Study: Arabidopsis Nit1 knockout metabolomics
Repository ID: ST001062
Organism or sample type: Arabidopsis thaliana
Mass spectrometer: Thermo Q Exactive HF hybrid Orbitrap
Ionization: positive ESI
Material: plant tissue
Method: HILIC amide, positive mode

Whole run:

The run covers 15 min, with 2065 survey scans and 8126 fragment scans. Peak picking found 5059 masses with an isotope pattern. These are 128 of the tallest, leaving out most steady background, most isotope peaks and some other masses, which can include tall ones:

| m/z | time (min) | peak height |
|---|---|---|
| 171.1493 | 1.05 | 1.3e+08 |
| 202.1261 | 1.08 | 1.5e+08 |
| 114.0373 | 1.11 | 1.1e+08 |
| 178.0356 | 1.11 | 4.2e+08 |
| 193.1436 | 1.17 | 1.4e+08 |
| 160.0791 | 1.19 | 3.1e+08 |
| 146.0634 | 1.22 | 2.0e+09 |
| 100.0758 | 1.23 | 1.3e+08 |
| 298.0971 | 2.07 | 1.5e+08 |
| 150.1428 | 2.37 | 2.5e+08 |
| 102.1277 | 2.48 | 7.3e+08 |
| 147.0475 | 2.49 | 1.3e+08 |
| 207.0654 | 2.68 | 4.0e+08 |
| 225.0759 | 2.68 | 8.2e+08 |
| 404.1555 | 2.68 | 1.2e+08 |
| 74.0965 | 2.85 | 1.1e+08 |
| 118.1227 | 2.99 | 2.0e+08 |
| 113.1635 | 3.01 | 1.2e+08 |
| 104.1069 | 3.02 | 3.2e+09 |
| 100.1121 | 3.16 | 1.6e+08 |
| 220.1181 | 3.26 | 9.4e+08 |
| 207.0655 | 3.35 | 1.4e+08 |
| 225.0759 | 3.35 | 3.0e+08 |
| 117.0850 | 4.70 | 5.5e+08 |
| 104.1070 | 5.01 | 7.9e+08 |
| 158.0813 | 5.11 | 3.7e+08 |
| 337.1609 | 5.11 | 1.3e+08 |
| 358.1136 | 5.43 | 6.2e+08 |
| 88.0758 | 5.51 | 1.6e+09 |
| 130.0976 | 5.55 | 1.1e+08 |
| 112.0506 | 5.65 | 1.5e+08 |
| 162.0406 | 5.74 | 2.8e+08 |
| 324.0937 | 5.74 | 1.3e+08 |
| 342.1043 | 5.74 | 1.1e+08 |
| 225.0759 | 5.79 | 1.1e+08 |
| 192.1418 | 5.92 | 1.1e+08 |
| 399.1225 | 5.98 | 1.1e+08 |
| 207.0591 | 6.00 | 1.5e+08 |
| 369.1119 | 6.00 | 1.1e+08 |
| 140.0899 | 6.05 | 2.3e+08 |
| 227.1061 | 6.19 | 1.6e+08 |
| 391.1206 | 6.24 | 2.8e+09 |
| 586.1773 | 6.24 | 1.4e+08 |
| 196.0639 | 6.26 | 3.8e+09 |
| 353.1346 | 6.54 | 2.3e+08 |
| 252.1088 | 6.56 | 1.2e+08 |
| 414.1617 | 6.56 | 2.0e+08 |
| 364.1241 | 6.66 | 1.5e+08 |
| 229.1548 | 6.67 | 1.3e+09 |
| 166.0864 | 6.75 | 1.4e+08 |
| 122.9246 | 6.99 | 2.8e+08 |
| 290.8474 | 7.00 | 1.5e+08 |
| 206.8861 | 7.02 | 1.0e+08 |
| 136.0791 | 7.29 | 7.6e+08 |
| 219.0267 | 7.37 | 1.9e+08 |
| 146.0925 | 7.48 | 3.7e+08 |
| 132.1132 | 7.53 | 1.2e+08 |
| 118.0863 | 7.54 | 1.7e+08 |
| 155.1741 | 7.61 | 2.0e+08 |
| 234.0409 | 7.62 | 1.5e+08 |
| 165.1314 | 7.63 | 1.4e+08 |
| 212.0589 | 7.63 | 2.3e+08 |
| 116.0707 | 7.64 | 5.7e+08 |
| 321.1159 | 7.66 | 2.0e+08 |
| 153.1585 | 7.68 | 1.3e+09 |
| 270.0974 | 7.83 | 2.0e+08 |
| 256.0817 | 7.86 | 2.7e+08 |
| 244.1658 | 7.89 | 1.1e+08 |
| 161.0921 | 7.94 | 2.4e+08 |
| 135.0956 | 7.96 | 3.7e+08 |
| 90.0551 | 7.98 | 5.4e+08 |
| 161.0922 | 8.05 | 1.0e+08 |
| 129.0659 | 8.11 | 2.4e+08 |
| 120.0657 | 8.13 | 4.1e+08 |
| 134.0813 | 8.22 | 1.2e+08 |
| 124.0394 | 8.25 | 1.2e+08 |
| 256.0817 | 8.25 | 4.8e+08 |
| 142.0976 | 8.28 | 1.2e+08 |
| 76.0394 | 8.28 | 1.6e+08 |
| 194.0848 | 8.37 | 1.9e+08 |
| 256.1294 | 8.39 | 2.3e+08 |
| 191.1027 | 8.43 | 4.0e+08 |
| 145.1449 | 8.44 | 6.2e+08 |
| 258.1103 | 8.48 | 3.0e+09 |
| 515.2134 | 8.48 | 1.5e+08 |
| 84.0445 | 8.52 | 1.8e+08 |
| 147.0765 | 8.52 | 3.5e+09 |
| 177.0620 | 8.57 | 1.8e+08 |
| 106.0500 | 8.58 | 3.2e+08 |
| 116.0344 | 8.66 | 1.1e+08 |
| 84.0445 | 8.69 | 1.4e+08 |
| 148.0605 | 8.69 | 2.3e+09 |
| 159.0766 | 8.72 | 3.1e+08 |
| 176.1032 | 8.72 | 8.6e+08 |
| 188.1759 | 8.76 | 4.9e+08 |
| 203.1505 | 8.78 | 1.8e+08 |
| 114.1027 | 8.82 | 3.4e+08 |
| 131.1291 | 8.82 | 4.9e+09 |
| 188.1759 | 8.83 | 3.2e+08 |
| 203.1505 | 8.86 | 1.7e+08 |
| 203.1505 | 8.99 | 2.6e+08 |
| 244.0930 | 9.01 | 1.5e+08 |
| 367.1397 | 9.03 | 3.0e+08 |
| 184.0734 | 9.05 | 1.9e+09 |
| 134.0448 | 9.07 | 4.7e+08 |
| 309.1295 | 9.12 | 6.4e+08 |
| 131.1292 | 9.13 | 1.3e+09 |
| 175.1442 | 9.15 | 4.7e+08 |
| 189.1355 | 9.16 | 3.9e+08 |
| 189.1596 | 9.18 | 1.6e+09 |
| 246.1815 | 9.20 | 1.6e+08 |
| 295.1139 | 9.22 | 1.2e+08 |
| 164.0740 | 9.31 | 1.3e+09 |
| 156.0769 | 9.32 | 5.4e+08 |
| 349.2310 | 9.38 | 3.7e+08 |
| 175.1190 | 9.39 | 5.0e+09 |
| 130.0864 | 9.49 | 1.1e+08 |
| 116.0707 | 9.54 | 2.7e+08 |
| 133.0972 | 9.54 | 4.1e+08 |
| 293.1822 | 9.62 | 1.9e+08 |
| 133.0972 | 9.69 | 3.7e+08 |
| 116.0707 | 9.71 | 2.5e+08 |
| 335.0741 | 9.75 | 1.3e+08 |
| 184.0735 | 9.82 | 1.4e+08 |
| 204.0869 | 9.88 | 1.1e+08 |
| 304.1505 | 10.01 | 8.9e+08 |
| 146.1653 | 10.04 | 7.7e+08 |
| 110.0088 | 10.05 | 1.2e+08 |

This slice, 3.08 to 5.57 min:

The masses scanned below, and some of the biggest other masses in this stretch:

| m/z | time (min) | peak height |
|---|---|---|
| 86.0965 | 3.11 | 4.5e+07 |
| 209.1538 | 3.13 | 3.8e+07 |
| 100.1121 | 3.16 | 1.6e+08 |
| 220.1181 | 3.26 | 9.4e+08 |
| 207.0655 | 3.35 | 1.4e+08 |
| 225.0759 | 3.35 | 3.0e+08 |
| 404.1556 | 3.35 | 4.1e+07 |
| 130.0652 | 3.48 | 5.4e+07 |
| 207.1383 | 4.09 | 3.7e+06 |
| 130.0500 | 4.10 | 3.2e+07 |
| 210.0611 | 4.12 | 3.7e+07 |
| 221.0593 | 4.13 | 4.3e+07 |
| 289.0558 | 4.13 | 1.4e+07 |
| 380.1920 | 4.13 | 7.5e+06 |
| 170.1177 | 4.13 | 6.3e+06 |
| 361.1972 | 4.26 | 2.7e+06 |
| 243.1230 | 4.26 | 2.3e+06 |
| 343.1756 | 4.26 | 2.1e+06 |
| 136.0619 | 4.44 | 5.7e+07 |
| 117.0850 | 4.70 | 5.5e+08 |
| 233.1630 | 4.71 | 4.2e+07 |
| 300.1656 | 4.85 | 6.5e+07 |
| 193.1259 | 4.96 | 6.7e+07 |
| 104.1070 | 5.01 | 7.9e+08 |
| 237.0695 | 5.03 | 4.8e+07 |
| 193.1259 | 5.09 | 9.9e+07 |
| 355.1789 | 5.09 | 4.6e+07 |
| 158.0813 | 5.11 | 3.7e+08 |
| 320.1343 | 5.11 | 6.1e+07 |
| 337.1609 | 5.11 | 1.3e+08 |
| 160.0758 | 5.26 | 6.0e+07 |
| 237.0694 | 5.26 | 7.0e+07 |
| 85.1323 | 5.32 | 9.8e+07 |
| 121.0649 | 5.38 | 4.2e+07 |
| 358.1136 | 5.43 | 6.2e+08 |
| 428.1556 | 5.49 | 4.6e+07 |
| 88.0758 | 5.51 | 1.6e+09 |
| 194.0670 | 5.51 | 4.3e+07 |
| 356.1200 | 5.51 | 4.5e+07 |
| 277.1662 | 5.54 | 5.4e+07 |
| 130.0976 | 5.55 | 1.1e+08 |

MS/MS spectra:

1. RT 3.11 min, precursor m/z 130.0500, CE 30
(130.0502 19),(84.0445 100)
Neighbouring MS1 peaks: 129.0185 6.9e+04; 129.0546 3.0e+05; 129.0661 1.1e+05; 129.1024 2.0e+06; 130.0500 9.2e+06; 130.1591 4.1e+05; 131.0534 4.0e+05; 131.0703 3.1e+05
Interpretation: C5H8NO3+; most likely C5H7NO3 as [M+H]+. No structure assigned. This scan alone may not settle the call.
Structure candidates for C5H7NO3 [M+H]+, most likely first:
  Pyroglutamic acid, O=C1CCC(C(=O)O)N1 (0.32)
  2-methylidene-1,3-oxazolidine-4-carboxylic acid, C=C1NC(C(=O)O)CO1 (0.06)
  not listed (0.62)
Assigned peaks:
  130.0502 C5H8NO3+ (precursor)
  84.0445 C4H6NO+ (loss of CH2O2)

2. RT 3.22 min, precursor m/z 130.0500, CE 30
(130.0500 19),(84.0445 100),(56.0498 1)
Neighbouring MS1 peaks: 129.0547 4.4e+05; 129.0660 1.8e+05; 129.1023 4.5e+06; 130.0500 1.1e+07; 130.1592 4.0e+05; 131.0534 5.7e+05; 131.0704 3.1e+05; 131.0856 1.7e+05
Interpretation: C5H8NO3+; most likely C5H7NO3 as [M+H]+. No structure assigned.
Structure candidates for C5H7NO3 [M+H]+, most likely first:
  Pyroglutamic acid, O=C1CCC(C(=O)O)N1 (0.30)
  (3-methyl-4-oxoazetidin-2-yl) formate, CC1C(=O)NC1OC=O (0.04)
  not listed (0.66)
Assigned peaks:
  130.0500 C5H8NO3+ (precursor)
  84.0445 C4H6NO+ (loss of CH2O2)

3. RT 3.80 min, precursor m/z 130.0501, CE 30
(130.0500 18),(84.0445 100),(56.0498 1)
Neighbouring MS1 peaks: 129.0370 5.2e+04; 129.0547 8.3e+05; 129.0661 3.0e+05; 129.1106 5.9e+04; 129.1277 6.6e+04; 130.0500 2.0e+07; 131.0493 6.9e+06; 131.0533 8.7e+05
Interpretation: Composition C5H8NO3+; not identified further. This scan alone may not settle the call.
Structure candidates for C5H7NO3 [M+H]+, most likely first:
  Pyroglutamic acid, O=C1CCC(C(=O)O)N1 (0.32)
  (3-methyl-4-oxoazetidin-2-yl) formate, CC1C(=O)NC1OC=O (0.04)
  not listed (0.64)
Assigned peaks:
  130.0500 C5H8NO3+ (precursor)
  84.0445 C4H6NO+ (loss of CH2O2)

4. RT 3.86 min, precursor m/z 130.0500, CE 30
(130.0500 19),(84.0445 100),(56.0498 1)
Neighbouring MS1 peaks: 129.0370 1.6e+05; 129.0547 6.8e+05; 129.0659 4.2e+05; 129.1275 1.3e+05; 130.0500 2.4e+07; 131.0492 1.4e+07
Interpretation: Composition C5H8NO3+; not identified further. May be an in-source fragment.
Assigned peaks:
  130.0500 C5H8NO3+ (precursor)
  84.0445 C4H6NO+ (loss of CH2O2)

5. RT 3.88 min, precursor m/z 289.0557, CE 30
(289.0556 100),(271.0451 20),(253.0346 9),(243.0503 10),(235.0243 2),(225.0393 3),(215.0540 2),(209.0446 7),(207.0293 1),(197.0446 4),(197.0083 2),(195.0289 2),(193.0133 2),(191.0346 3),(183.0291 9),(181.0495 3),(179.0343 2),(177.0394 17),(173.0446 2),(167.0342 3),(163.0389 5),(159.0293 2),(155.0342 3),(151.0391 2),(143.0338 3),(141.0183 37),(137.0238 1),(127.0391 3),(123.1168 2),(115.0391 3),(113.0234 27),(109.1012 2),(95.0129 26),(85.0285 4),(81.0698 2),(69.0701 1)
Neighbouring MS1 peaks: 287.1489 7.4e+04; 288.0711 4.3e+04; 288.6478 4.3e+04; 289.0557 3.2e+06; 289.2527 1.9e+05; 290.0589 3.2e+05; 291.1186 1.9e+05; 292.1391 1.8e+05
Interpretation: Composition C11H13O9+; not identified further.
Assigned peaks:
  289.0556 C11H13O9+ (precursor)
  271.0451 C11H11O8+ (loss of H2O)
  253.0346 C11H9O7+ (loss of 2 H2O)
  243.0503 C10H11O7+ (loss of CH2O2)
  235.0243 C11H7O6+ (loss of 3 H2O)
  225.0393 C10H9O6+ (loss of CH2O2 + H2O)
  209.0446 C10H9O5+ (loss of CH4O4)
  207.0293 C10H7O5+
  197.0446 C9H9O5+ (loss of C2H4O4)
  197.0083 C8H5O6+ (loss of C3H8O3)
  195.0289 C9H7O5+ (loss of C2H6O4)
  193.0133 C9H5O5+
  191.0346 C10H7O4+
  183.0291 C8H7O5+ (loss of C3H6O4)
  181.0495 C9H9O4+ (loss of C2H4O5)
  179.0343 C9H7O4+ (loss of C2H6O5)
  177.0394 C6H9O6+ (loss of C5H4O3)
  173.0446 C7H9O5+ (loss of C4H4O4)
  167.0342 C8H7O4+ (loss of C3H6O5)
  163.0389 C9H7O3+ (loss of C2H6O6)
  159.0293 C6H7O5+ (loss of C5H6O4)
  155.0342 C7H7O4+ (loss of C4H6O5)
  151.0391 C8H7O3+ (loss of C3H6O6)
  143.0338 C6H7O4+ (loss of C5H6O5)
  141.0183 C6H5O4+ (loss of C5H8O5)
  137.0238 C7H5O3+ (loss of C4H8O6)
  127.0391 C6H7O3+ (loss of C5H6O6)
  115.0391 C5H7O3+ (loss of C6H6O6)
  113.0234 C5H5O3+ (loss of C6H8O6)
  95.0129 C5H3O2+ (loss of C6H10O7)
  85.0285 C4H5O2+
  81.0698 C6H9+
  69.0701 C5H9+

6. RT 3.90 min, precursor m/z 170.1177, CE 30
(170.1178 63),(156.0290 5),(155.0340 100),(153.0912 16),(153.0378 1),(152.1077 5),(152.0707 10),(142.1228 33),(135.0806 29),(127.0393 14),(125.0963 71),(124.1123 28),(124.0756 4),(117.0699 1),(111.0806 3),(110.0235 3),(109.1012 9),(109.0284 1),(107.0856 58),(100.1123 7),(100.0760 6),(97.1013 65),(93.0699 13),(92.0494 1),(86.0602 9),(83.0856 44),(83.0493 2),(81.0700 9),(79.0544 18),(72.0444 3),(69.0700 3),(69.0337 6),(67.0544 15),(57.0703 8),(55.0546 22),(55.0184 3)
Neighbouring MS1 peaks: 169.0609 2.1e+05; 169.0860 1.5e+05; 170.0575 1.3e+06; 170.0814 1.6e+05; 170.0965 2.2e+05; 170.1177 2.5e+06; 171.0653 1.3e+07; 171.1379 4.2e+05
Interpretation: Composition C9H16NO2+; not identified further.
Structure candidates for C9H17NO3 [M+H-H2O]+, most likely first:
  9-amino-9-oxononanoic acid, NC(=O)CCCCCCCC(=O)O (0.10)
  not listed (0.90)
Assigned peaks:
  170.1178 C9H16NO2+ (precursor)
  153.0912 C9H13O2+ (loss of NH3)
  152.1077 C9H14NO+ (loss of H2O)
  142.1228 C8H16NO+ (loss of CO)
  135.0806 C9H11O+ (loss of H2O + NH3)
  125.0963 C8H13O+ (loss of CH3NO)
  124.1123 C8H14N+ (loss of CH2O2)
  124.0756 C7H10NO+ (loss of C2H6O)
  109.1012 C8H13+ (loss of CH3NO2)
  107.0856 C8H11+ (loss of CH5NO2)
  100.1123 C6H14N+ (loss of C3H2O2)
  100.0760 C5H10NO+ (loss of C4H6O)
  97.1013 C7H13+ (loss of C2H3NO2)
  93.0699 C7H9+ (loss of C2H7NO2)
  86.0602 C4H8NO+ (loss of C5H8O)
  83.0856 C6H11+ (loss of C3H5NO2)
  81.0700 C6H9+ (loss of C3H7NO2)
  79.0544 C6H7+ (loss of C3H9NO2)
  69.0337 C4H5O+ (loss of C5H11NO)
  67.0544 C5H7+ (loss of C4H9NO2)
  57.0703 C4H9+ (loss of C5H7NO2)
  55.0546 C4H7+ (loss of C5H9NO2)

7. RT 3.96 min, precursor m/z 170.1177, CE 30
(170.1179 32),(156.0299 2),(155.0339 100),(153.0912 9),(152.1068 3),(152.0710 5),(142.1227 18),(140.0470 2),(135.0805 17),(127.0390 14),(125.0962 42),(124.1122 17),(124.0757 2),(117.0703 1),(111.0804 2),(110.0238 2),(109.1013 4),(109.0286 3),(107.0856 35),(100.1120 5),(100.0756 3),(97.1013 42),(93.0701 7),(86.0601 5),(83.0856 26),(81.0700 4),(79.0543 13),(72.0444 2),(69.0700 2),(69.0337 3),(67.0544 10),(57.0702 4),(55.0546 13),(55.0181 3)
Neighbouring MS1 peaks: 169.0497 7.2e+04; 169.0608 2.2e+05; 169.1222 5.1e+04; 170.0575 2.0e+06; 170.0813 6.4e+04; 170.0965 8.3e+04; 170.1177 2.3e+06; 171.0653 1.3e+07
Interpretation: Composition C9H16NO2+; not identified further.
Structure candidates for C9H17NO3 [M+H-H2O]+, most likely first:
  9-amino-9-oxononanoic acid, NC(=O)CCCCCCCC(=O)O (0.10)
  not listed (0.90)
Assigned peaks:
  170.1179 C9H16NO2+ (precursor)
  153.0912 C9H13O2+ (loss of NH3)
  142.1227 C8H16NO+ (loss of CO)
  135.0805 C9H11O+ (loss of H2O + NH3)
  125.0962 C8H13O+ (loss of CH3NO)
  124.1122 C8H14N+ (loss of CH2O2)
  107.0856 C8H11+ (loss of CH5NO2)
  100.1120 C6H14N+ (loss of C3H2O2)
  97.1013 C7H13+ (loss of C2H3NO2)
  93.0701 C7H9+ (loss of C2H7NO2)
  86.0601 C4H8NO+ (loss of C5H8O)
  83.0856 C6H11+ (loss of C3H5NO2)
  81.0700 C6H9+ (loss of C3H7NO2)
  79.0543 C6H7+ (loss of C3H9NO2)
  67.0544 C5H7+ (loss of C4H9NO2)
  57.0702 C4H9+ (loss of C5H7NO2)
  55.0546 C4H7+ (loss of C5H9NO2)

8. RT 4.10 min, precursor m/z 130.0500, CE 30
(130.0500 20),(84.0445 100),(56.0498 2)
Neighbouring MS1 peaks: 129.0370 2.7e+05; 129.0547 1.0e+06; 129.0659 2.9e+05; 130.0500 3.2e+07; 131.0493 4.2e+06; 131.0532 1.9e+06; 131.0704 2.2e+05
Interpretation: Composition C5H8NO3+; not identified further. This scan alone may not settle the call.
Structure candidates for C5H7NO3 [M+H]+, most likely first:
  Pyroglutamic acid, O=C1CCC(C(=O)O)N1 (0.27)
  (3-methyl-4-oxoazetidin-2-yl) formate, CC1C(=O)NC1OC=O (0.04)
  not listed (0.69)
Assigned peaks:
  130.0500 C5H8NO3+ (precursor)
  84.0445 C4H6NO+ (loss of CH2O2)

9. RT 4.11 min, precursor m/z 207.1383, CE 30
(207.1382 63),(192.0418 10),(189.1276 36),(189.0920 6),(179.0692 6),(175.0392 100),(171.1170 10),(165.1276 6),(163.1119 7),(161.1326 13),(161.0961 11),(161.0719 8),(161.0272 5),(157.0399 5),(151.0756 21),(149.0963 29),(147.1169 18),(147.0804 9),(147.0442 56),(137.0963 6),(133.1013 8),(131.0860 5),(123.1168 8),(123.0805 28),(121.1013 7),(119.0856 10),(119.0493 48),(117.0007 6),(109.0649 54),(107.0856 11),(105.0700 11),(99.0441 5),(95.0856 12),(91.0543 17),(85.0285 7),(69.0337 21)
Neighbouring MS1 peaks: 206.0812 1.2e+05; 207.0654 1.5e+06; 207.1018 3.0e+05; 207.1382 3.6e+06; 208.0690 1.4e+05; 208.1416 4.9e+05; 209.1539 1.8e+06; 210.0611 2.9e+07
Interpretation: Composition C13H19O2+; not identified further.
Structure candidates for C13H18O2 [M+H]+, most likely first:
  3,5,5-trimethyl-4-[(E)-3-oxobut-1-enyl]cyclohex-2-en-1-one, CC(=O)C=CC1C(C)=CC(=O)CC1(C)C (0.08)
  4-Oxo-b-ionone, CC(=O)C=CC1=C(C)C(=O)CCC1(C)C (0.03)
  not listed (0.89)
Assigned peaks:
  207.1382 C13H19O2+ (precursor)
  189.1276 C13H17O+ (loss of H2O)
  171.1170 C13H15+ (loss of 2 H2O)
  165.1276 C11H17O+ (loss of C2H2O)
  163.1119 C11H15O+ (loss of C2H4O)
  161.1326 C12H17+ (loss of CH2O2)
  161.0961 C11H13O+ (loss of C2H6O)
  151.0756 C9H11O2+ (loss of C4H8)
  149.0963 C10H13O+ (loss of C3H6O)
  147.1169 C11H15+ (loss of C2H4O2)
  147.0804 C10H11O+ (loss of C3H8O)
  137.0963 C9H13O+ (loss of C4H6O)
  133.1013 C10H13+ (loss of C3H6O2)
  131.0860 C10H11+ (loss of C3H8O2)
  123.1168 C9H15+ (loss of C4H4O2)
  123.0805 C8H11O+ (loss of C5H8O)
  121.1013 C9H13+ (loss of C4H6O2)
  119.0856 C9H11+ (loss of C4H8O2)
  119.0493 C8H7O+ (loss of C5H12O)
  109.0649 C7H9O+ (loss of C6H10O)
  107.0856 C8H11+ (loss of C5H8O2)
  105.0700 C8H9+ (loss of C5H10O2)
  99.0441 C5H7O2+ (loss of C8H12)
  95.0856 C7H11+ (loss of C6H8O2)
  91.0543 C7H7+ (loss of C6H12O2)
  85.0285 C4H5O2+ (loss of C9H14)
  69.0337 C4H5O+ (loss of C9H14O)

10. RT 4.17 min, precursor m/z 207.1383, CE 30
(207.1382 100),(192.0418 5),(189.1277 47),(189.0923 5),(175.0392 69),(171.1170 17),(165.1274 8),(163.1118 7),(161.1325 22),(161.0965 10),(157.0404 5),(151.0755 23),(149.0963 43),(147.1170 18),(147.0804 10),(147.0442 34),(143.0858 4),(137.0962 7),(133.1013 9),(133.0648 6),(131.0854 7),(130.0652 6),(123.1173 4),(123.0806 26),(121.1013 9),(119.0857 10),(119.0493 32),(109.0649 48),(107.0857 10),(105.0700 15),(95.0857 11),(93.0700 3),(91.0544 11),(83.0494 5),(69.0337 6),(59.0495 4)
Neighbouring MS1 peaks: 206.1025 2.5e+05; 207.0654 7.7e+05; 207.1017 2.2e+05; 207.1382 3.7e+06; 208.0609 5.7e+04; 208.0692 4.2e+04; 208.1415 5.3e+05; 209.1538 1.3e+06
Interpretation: Composition C13H19O2+; not identified further.
Structure candidates for C13H18O2 [M+H]+, most likely first:
  3,5,5-trimethyl-4-[(E)-3-oxobut-1-enyl]cyclohex-2-en-1-one, CC(=O)C=CC1C(C)=CC(=O)CC1(C)C (0.08)
  4-Oxo-b-ionone, CC(=O)C=CC1=C(C)C(=O)CCC1(C)C (0.03)
  not listed (0.89)
Assigned peaks:
  207.1382 C13H19O2+ (precursor)
  189.1277 C13H17O+ (loss of H2O)
  171.1170 C13H15+ (loss of 2 H2O)
  165.1274 C11H17O+ (loss of C2H2O)
  163.1118 C11H15O+ (loss of C2H4O)
  161.1325 C12H17+ (loss of CH2O2)
  161.0965 C11H13O+ (loss of C2H6O)
  151.0755 C9H11O2+ (loss of C4H8)
  149.0963 C10H13O+ (loss of C3H6O)
  147.1170 C11H15+ (loss of C2H4O2)
  147.0804 C10H11O+ (loss of C3H8O)
  143.0858 C11H11+
  137.0962 C9H13O+ (loss of C4H6O)
  133.1013 C10H13+ (loss of C3H6O2)
  133.0648 C9H9O+ (loss of C4H10O)
  131.0854 C10H11+ (loss of C3H8O2)
  123.1173 C9H15+ (loss of C4H4O2)
  123.0806 C8H11O+ (loss of C5H8O)
  121.1013 C9H13+ (loss of C4H6O2)
  119.0857 C9H11+ (loss of C4H8O2)
  119.0493 C8H7O+ (loss of C5H12O)
  109.0649 C7H9O+ (loss of C6H10O)
  107.0857 C8H11+ (loss of C5H8O2)
  105.0700 C8H9+ (loss of C5H10O2)
  95.0857 C7H11+ (loss of C6H8O2)
  93.0700 C7H9+ (loss of C6H10O2)
  91.0544 C7H7+ (loss of C6H12O2)
  83.0494 C5H7O+ (loss of C8H12O)
  69.0337 C4H5O+ (loss of C9H14O)
  59.0495 C3H7O+ (loss of C10H12O)

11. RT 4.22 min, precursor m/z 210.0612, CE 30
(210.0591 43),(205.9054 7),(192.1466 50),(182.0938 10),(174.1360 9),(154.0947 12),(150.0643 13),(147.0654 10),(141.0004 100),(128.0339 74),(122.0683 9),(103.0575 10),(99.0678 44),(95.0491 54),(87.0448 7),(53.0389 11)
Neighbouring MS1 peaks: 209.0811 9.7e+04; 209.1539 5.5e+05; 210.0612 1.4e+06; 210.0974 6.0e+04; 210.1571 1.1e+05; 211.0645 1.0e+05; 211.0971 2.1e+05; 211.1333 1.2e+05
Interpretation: Tentative composition C6H12NO7+. This scan alone may not settle the call.

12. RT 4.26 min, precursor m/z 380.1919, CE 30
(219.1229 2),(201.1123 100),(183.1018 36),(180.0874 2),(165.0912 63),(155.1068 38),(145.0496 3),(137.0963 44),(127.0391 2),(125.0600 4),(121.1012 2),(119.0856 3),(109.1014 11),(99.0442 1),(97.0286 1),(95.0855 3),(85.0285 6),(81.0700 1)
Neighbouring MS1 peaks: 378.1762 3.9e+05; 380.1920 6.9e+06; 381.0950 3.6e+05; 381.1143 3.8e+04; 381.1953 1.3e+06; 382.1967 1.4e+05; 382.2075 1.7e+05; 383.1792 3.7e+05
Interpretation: C16H30NO9+; most likely C16H26O9 as [M+NH4]+. No structure assigned.
Assigned peaks:
  201.1123 C10H17O4+ (loss of C6H13NO5)
  183.1018 C10H15O3+ (loss of C6H15NO6)
  165.0912 C10H13O2+
  155.1068 C9H15O2+
  137.0963 C9H13O+
  109.1014 C8H13+
  85.0285 C4H5O2+

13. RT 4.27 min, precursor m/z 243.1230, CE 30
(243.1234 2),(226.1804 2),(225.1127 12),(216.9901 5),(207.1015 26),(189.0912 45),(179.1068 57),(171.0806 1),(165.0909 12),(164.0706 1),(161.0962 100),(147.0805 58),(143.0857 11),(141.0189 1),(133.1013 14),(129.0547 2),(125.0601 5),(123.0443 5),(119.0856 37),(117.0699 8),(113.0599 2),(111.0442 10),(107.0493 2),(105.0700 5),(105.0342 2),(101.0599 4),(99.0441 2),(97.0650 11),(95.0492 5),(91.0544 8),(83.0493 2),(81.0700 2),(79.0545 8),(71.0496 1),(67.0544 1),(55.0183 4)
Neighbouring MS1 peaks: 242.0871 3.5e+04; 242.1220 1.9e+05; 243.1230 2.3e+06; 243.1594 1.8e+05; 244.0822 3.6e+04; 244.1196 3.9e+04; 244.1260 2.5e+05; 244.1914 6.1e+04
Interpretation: C12H19O5+; most likely C12H18O5 as [M+H]+. No structure assigned.
Assigned peaks:
  243.1234 C12H19O5+ (precursor)
  225.1127 C12H17O4+ (loss of H2O)
  207.1015 C12H15O3+ (loss of 2 H2O)
  189.0912 C12H13O2+ (loss of 3 H2O)
  179.1068 C11H15O2+ (loss of CH2O2 + H2O)
  165.0909 C10H13O2+ (loss of C2H6O3)
  161.0962 C11H13O+
  147.0805 C10H11O+
  143.0857 C11H11+
  133.1013 C10H13+ (loss of C2H6O5)
  125.0601 C7H9O2+ (loss of C5H10O3)
  123.0443 C7H7O2+ (loss of C5H12O3)
  119.0856 C9H11+ (loss of C3H8O5)
  117.0699 C9H9+
  111.0442 C6H7O2+ (loss of C6H12O3)
  105.0700 C8H9+ (loss of C4H10O5)
  101.0599 C5H9O2+ (loss of C7H10O3)
  97.0650 C6H9O+ (loss of C6H10O4)
  95.0492 C6H7O+ (loss of C6H12O4)
  91.0544 C7H7+ (loss of C5H12O5)
  79.0545 C6H7+ (loss of C6H12O5)
  55.0183 C3H3O+ (loss of C9H16O4)

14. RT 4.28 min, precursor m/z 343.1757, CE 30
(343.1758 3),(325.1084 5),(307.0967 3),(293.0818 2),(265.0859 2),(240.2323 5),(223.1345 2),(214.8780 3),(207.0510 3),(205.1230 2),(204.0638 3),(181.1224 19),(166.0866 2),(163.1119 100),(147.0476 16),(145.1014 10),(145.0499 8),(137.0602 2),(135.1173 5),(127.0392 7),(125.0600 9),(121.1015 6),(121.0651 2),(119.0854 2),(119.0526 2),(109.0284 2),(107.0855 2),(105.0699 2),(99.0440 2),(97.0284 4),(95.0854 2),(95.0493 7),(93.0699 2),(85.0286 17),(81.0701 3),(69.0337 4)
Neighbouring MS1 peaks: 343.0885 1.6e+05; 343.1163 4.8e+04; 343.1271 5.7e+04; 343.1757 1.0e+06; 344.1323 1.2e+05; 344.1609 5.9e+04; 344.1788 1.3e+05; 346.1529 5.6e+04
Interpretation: C17H27O7+; most likely C17H26O7 as [M+H]+. No structure assigned.
Structure candidates for C17H26O7 [M+H]+, most likely first:
  Jasmolone glucoside, CCC=CCC1=C(C)C(OC2OC(CO)C(O)C(O)C2O)CC1=O (0.13)
  not listed (0.87)
Assigned peaks:
  343.1758 C17H27O7+ (precursor)
  181.1224 C11H17O2+ (loss of C6H10O5)
  163.1119 C11H15O+ (loss of C6H12O6)
  145.1014 C11H13+ (loss of C6H14O7)
  145.0499 C6H9O4+ (loss of C11H18O3)
  135.1173 C10H15+
  127.0392 C6H7O3+
  125.0600 C7H9O2+
  121.1015 C9H13+
  95.0493 C6H7O+
  85.0286 C4H5O2+
  69.0337 C4H5O+

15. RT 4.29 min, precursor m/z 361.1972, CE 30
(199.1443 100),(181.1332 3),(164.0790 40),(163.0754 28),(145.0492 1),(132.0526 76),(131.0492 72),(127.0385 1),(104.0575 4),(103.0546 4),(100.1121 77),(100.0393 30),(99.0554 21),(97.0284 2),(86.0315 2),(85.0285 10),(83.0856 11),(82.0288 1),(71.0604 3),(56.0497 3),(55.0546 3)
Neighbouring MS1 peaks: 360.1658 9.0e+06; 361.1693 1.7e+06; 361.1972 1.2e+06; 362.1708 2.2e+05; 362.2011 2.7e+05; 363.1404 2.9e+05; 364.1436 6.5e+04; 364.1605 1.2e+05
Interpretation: C16H29N2O7+; most likely C16H28N2O7 as [M+H]+. No structure assigned. The spectrum may be mixed.
Assigned peaks:
  199.1443 C10H19N2O2+ (loss of C6H10O5)
  163.0754 C10H11O2+
  131.0492 C9H7O+
  103.0546 C8H7+
  100.1121 C6H14N+
  100.0393 C4H6NO2+
  99.0554 C4H7N2O+
  85.0285 C4H5O2+
  83.0856 C6H11+

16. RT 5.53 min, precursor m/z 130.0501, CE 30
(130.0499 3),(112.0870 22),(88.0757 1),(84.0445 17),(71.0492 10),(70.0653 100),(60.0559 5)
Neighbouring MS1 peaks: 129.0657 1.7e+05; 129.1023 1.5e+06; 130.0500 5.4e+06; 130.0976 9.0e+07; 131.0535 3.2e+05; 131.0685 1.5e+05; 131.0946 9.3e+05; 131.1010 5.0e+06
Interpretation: Composition C5H8NO3+; not identified further. Class: Carboxylic acids and derivatives.
Structure candidates, most likely first:
  Pyroglutamic acid, O=C1CCC(C(=O)O)N1 as [M+H]+ (0.22)
  glutamic acid, NC(CCC(=O)O)C(=O)O as [M+H-H2O]+ (0.09)
  4-Oxoproline, O=C1CNC(C(=O)O)C1 as [M+H]+ (0.04)
  not listed (0.65)
Assigned peaks:
  130.0499 C5H8NO3+ (precursor)
  84.0445 C4H6NO+ (loss of CH2O2)
  71.0492 C4H7O+ (loss of CHNO2)

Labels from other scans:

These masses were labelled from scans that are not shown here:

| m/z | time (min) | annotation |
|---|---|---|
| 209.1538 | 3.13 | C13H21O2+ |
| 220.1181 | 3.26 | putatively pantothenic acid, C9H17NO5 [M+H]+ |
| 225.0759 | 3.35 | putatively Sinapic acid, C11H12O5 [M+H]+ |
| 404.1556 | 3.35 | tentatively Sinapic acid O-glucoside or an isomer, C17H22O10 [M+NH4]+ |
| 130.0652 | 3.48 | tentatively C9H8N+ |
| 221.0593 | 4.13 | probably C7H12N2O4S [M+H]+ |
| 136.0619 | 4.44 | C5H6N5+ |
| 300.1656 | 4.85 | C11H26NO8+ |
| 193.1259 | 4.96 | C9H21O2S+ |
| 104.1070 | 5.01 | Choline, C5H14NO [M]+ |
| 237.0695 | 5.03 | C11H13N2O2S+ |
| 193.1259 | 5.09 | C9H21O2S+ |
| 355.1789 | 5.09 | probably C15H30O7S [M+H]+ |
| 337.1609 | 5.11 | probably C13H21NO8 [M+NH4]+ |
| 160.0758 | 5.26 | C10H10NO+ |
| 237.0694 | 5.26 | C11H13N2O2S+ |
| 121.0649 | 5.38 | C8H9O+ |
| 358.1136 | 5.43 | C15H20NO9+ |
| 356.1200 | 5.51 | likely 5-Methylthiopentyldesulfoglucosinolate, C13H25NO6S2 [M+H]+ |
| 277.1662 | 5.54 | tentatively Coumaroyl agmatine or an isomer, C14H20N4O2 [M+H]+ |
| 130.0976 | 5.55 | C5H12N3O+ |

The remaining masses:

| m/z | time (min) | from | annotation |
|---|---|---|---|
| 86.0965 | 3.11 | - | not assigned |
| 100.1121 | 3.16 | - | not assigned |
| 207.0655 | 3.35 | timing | probably [M+H-H2O]+ of the molecule that gives 225.0759 (putatively Sinapic acid) |
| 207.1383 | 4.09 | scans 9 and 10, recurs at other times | C13H19O2+ (perhaps background, or a peak's tail) |
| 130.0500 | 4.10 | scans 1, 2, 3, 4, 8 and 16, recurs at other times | probably C5H7NO3 [M+H]+ (perhaps background, or a peak's tail) |
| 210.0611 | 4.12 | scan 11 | tentatively C6H12NO7+ |
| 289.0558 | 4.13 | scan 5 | C11H13O9+ |
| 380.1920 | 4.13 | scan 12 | probably C16H26O9 [M+NH4]+ |
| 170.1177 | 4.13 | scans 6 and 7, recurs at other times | C9H16NO2+ (perhaps background, or a peak's tail) |
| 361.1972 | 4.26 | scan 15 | probably C16H28N2O7 [M+H]+ (the spectrum may be mixed) |
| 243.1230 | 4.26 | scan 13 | probably C12H18O5 [M+H]+ |
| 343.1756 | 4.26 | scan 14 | probably C17H26O7 [M+H]+ |
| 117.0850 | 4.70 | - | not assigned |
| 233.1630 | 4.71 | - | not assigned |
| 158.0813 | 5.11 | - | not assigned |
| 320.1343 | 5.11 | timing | probably [M+H]+ of the molecule that gives 337.1609 (C13H21NO8) |
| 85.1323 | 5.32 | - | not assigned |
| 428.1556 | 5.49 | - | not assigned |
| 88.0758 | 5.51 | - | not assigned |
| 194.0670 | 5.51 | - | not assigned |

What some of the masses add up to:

- At 3.35 min, 2 masses probably come from one molecule, putatively Sinapic acid (C11H12O5): 225.0759 [M+H]+ and 207.0655 [M+H-H2O]+.
- At 5.11 min, 2 masses probably come from one molecule, C13H21NO8: 337.1609 [M+NH4]+ and 320.1343 [M+H]+.